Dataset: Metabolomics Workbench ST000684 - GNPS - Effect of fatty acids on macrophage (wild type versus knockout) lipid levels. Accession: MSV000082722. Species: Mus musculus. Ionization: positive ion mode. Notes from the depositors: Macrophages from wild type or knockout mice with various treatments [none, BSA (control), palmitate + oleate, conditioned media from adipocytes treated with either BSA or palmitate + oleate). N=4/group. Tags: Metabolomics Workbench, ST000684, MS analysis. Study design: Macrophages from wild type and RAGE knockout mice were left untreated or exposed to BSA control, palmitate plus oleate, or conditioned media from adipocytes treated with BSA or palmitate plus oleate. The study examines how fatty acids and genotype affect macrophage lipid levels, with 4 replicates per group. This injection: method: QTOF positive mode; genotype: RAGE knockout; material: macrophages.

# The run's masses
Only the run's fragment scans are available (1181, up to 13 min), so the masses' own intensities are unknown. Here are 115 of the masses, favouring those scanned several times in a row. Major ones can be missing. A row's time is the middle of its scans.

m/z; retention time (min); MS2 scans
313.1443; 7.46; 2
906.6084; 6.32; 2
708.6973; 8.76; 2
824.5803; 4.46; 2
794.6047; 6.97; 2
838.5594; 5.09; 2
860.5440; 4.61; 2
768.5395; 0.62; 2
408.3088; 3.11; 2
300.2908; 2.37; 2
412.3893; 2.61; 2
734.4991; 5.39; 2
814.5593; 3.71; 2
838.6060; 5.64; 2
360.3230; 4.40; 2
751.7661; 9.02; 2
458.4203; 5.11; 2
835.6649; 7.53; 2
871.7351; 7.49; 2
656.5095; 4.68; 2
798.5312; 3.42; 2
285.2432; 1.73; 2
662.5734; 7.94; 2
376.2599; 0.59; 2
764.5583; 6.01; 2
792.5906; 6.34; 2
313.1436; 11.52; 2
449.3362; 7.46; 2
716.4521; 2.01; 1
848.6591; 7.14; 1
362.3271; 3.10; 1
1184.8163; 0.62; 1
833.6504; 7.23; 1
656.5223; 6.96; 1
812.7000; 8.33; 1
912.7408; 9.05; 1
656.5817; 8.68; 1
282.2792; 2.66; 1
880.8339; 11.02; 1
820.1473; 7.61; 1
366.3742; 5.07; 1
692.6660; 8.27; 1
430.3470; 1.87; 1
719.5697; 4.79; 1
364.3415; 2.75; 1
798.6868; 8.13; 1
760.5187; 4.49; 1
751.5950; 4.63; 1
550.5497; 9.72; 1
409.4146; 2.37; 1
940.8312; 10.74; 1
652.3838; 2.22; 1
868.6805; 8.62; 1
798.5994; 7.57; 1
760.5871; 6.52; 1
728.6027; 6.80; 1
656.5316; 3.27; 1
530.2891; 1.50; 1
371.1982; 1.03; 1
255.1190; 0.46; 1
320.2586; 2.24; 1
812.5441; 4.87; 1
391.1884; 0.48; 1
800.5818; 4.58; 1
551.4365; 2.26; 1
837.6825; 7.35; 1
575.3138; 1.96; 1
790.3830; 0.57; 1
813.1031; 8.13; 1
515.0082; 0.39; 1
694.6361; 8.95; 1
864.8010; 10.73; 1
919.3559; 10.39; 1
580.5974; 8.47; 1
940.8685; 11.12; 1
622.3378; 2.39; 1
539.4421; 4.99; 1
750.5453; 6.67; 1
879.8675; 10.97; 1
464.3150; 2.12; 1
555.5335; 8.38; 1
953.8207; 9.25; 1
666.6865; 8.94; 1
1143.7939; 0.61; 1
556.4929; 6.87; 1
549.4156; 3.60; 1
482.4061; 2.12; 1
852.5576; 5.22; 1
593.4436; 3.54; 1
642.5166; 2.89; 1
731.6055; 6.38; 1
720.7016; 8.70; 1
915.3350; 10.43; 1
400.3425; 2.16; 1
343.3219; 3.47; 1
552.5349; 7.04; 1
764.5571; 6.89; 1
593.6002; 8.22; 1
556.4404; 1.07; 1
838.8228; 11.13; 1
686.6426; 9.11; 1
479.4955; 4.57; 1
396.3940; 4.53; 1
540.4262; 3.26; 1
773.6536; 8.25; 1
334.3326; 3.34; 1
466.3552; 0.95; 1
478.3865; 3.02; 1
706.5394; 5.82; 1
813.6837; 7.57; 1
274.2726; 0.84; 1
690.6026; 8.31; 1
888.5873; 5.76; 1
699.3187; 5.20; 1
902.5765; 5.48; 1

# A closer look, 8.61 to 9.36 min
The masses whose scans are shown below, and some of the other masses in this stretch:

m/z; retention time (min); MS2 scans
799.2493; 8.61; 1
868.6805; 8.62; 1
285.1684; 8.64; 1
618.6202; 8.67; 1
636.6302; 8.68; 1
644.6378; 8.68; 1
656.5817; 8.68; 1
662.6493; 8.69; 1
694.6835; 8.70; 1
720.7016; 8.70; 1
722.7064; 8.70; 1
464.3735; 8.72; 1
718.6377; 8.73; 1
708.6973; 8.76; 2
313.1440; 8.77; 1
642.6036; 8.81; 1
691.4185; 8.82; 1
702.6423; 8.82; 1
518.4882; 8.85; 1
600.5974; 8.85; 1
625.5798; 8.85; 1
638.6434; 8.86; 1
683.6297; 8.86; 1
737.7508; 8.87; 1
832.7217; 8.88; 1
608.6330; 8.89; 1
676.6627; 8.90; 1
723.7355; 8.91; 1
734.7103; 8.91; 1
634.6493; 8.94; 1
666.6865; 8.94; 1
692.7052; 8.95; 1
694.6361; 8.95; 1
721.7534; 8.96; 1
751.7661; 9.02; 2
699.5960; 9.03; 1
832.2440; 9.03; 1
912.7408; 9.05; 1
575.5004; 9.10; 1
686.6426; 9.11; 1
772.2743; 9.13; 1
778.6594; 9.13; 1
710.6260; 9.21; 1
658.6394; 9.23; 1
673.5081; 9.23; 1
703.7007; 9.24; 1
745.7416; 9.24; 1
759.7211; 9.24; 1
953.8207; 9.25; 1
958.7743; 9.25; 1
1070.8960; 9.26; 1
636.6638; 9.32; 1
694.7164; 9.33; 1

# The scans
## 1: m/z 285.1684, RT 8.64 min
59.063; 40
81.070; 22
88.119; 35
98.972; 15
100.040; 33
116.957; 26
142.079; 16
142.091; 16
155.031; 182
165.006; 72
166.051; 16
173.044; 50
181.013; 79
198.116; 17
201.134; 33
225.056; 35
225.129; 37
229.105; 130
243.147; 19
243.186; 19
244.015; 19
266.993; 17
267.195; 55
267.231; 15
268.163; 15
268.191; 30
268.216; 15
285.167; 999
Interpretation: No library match. No confident formula. Mass differences fit C4H8 to 229.105. Low-mass fragments fit 81.070 C6H9+.

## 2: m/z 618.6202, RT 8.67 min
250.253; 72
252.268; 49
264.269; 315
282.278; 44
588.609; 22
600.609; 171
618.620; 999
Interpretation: Composition C41H80NO2+; not identified further. Likely class: Sphingolipids.
Fragment ions:
- 250.253 C17H32N+
- 252.268 C17H34N+
- 264.269 C18H34N+
- 282.278 C18H36NO+
- 588.609 C40H78NO+ (CH2O lost)
- 600.609 C41H78NO+ (H2O lost)
- 618.620 C41H80NO2+ (precursor)

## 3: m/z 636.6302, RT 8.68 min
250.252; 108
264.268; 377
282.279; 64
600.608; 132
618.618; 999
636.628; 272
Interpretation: Level 3: Cer 18:1;O2/23:0 | C41H81NO3 | [M+H]+.
Fragment ions:
- 250.252 C17H32N+
- 264.268 C18H34N+
- 282.279 C18H36NO+
- 600.608 C41H78NO+ (2 H2O lost)
- 618.618 C41H80NO2+ (H2O lost)
- 636.628 C41H82NO3+ (precursor)

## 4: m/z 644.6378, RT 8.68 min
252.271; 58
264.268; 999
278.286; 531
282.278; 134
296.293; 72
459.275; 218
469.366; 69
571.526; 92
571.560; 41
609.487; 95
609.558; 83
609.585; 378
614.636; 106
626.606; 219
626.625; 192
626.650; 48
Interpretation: Level 4: C43H82NO2+.
Fragment ions:
- 264.268 C18H34N+
- 282.278 C18H36NO+
- 296.293 C19H38NO+
- 626.625 C43H80NO+ (H2O lost)

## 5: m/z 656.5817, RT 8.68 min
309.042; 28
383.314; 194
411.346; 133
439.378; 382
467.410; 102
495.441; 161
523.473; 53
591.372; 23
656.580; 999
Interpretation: triacylglycerol; TG 36:0; C39H74O6; [M+NH4]+.
Fragment ions:
- 383.314 C23H43O4+
- 411.346 C25H47O4+
- 439.378 C27H51O4+
- 467.410 C29H55O4+ (C10H23NO2 lost)
- 495.441 C31H59O4+ (C8H19NO2 lost)
- 523.473 C33H63O4+ (C6H15NO2 lost)
- 656.580 C39H78NO6+ (precursor)

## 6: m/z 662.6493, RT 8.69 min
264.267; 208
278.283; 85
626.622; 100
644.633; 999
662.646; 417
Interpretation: Tentatively the lipid Cer 43:2;O2 (C43H83NO3, [M+H]+).
Fragment ions:
- 264.267 C18H34N+
- 278.283 C19H36N+
- 626.622 C43H80NO+ (2 H2O lost)
- 644.633 C43H82NO2+ (H2O lost)
- 662.646 C43H84NO3+ (precursor)

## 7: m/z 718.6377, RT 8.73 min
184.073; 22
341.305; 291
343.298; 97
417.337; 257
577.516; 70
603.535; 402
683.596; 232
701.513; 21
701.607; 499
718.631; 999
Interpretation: Lipid: DG 18:0_24:4 (C45H80O5, [M+NH4]+).
Fragment ions:
- 341.305 C21H41O3+
- 343.298 C24H39O+
- 417.337 C27H45O3+
- 577.516 C37H69O4+ (C8H15NO lost)
- 603.535 C39H71O4+ (C6H13NO lost)
- 683.596 C45H79O4+ (H2O + NH3 lost)
- 701.607 C45H81O5+ (NH3 lost)
- 718.631 C45H84NO5+ (precursor)

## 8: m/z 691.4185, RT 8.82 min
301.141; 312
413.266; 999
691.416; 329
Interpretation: Ion formula probably C40H60NaO8+.
Fragment ions:
- 301.141 C16H22NaO4+
- 691.416 C40H60NaO8+ (precursor)

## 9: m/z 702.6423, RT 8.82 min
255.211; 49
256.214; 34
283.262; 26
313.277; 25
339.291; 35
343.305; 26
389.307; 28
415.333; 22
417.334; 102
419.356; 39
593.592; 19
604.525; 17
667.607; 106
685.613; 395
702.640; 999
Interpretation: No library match. Ranked ion formulas (unconfirmed): C45H84NO4+, score 0.60. If right, neutral C45H80O4, [M+NH4]+. Under C45H84NO4+: peaks explained: 685.613 C45H81O4+, 667.607 C45H79O3+, 417.334 C27H45O3+, 389.307 C25H41O3+, 339.291 C21H39O3+, 283.262 C18H35O2+, 255.211 C19H27+. Mass differences fit NH3 to 685.613, H2O + NH3 to 667.607.

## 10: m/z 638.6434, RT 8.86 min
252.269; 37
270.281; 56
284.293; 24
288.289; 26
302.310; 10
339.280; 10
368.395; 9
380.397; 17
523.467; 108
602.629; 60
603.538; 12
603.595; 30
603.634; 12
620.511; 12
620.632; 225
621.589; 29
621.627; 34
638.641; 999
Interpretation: [M+H]+ of Cer 41:0;O2, C41H83NO3.

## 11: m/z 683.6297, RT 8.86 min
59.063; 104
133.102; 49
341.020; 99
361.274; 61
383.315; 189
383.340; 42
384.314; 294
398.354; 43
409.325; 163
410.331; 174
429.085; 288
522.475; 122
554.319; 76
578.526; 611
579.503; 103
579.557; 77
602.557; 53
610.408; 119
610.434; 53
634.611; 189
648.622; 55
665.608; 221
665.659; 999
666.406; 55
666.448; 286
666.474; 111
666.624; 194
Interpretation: Ion formula probably C41H83N2O5+. Another ion of the same compound would help confirm this.

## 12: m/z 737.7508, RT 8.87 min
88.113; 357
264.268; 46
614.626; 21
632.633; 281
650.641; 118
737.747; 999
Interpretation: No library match. Ranked ion formulas (unconfirmed): C47H97N2O3+, score 0.37. Low-mass fragments fit 88.113 C5H14N+.

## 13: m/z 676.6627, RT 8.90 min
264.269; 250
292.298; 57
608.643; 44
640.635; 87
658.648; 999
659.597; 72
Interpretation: Tentatively the lipid Cer 44:2;O2 (C44H85NO3, [M+H]+).
Fragment ions:
- 264.269 C18H34N+
- 292.298 C20H38N+
- 658.648 C44H84NO2+ (H2O lost)

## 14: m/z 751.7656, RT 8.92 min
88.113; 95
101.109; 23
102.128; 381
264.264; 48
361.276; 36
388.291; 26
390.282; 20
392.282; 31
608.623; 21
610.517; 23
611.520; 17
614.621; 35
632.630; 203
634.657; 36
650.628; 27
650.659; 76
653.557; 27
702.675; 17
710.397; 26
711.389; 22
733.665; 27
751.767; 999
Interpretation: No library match. No confident formula. Low-mass fragments fit 102.128 C6H16N+, 88.113 C5H14N+.

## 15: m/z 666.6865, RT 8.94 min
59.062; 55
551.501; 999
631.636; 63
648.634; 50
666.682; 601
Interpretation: Likely inorganic or metal-containing ion. A better scan would help confirm this.

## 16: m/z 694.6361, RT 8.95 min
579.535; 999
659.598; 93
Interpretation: Ion formula probably C43H84NO5+.
Fragment ions:
- 579.535 C37H71O4+ (C6H13NO lost)
- 659.598 C43H79O4+ (H2O + NH3 lost)

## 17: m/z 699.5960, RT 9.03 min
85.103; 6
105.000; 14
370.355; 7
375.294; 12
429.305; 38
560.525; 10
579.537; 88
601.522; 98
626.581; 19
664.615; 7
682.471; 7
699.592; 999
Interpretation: Likely inorganic or metal-containing ion.

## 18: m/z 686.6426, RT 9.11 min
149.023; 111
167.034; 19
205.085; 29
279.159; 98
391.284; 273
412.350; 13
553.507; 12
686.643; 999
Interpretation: Composition C43H85NNaO3+; not identified further. Another ion of the same compound would help confirm this.

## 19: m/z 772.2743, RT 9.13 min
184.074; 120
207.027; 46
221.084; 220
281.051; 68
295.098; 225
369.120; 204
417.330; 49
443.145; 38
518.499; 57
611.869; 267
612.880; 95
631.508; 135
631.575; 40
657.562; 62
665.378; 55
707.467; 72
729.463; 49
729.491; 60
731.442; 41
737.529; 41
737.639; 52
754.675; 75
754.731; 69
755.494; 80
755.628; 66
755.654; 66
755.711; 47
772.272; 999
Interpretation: Likely siloxane background ion. A better scan would help confirm this.

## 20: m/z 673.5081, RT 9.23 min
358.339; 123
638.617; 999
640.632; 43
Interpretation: Likely inorganic or metal-containing ion.

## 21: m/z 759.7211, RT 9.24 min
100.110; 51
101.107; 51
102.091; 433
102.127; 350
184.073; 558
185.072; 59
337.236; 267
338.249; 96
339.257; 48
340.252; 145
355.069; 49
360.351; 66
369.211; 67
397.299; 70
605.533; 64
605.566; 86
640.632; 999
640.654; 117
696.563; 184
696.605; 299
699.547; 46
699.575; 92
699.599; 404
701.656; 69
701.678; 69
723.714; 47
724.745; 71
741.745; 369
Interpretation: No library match. No confident formula. Low-mass fragments fit 102.127 C6H16N+, 101.107 C5H13N2+.

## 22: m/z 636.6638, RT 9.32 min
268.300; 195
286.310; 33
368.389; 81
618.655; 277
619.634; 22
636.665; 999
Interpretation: Tentatively N-[(2S,3R)-3-hydroxyoctadecan-2-yl]tetracosanamide, CCCCCCCCCCCCCCCCCCCCCCCC(=O)NC(C)C(O)CCCCCCCCCCCCCCC or a related isomer (C42H85NO2, [M+H]+).
Fragment ions:
- 268.300 C18H38N+
- 286.310 C18H40NO+
- 368.389 C24H50NO+
- 618.655 C42H84NO+ (H2O lost)
- 636.665 C42H86NO2+ (precursor)

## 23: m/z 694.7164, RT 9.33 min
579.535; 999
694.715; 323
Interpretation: Likely inorganic or metal-containing ion.

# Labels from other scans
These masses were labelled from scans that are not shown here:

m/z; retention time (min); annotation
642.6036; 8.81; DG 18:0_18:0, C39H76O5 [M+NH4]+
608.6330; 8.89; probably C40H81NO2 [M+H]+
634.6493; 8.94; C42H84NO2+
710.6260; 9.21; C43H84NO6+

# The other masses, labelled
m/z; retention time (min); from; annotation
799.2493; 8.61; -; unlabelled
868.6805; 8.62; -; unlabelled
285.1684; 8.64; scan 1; unlabelled
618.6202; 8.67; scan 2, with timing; probably [M+H-H2O]+ of the molecule that gives 636.6302 (Cer 18:1;O2/23:0)
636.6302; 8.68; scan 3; Cer 18:1;O2/23:0, C41H81NO3 [M+H]+
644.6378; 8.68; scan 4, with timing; probably [M+H-H2O]+ of the molecule that gives 662.6493 (tentatively Cer 43:2;O2)
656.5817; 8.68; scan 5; TG 36:0, C39H74O6 [M+NH4]+
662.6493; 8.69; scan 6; tentatively Cer 43:2;O2, C43H83NO3 [M+H]+
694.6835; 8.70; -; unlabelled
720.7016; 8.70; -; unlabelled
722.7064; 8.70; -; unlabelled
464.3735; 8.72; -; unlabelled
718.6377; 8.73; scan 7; DG 18:0_24:4, C45H80O5 [M+NH4]+
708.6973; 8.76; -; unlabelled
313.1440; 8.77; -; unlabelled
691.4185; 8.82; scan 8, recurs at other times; tentatively C40H60NaO8+ (perhaps background, or a peak's tail)
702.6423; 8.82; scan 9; unlabelled
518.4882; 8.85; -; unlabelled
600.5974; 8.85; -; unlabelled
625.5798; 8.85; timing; probably [M+H]+ of the molecule that gives 642.6036 (DG 18:0_18:0)
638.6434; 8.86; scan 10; likely Cer 41:0;O2, C41H83NO3 [M+H]+
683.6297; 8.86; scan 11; tentatively C41H83N2O5+
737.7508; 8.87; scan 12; unlabelled
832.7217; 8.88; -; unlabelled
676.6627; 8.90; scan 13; tentatively Cer 44:2;O2, C44H85NO3 [M+H]+
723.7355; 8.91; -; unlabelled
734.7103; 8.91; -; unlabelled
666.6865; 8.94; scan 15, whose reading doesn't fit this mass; unlabelled
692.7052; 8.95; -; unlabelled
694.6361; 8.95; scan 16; tentatively C43H84NO5+
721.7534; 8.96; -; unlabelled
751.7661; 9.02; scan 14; unlabelled
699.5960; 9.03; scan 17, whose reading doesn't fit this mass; unlabelled
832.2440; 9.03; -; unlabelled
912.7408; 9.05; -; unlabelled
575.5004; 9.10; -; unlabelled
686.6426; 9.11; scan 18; probably C43H85NNaO3+
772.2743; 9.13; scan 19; probably a siloxane background ion
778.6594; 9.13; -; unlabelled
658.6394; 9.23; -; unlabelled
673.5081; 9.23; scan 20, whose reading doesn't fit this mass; unlabelled
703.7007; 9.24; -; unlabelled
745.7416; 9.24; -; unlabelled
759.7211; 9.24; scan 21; unlabelled
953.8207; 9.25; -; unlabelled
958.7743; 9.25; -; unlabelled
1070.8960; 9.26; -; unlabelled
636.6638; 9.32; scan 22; tentatively N-[(2S,3R)-3-hydroxyoctadecan-2-yl]tetracosanamide or an isomer, C42H85NO2 [M+H]+
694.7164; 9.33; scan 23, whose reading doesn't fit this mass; unlabelled

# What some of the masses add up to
- At 8.68 min, 2 masses probably come from one molecule, Cer 18:1;O2/23:0 (C41H81NO3): 636.6302 [M+H]+ and 618.6202 [M+H-H2O]+.
- At 8.69 min, 2 masses probably come from one molecule, tentatively Cer 43:2;O2 (C43H83NO3): 662.6493 [M+H]+ and 644.6378 [M+H-H2O]+.
- At 8.81 min, 2 masses probably come from one molecule, DG 18:0_18:0 (C39H76O5): 642.6036 [M+NH4]+ and 625.5798 [M+H]+.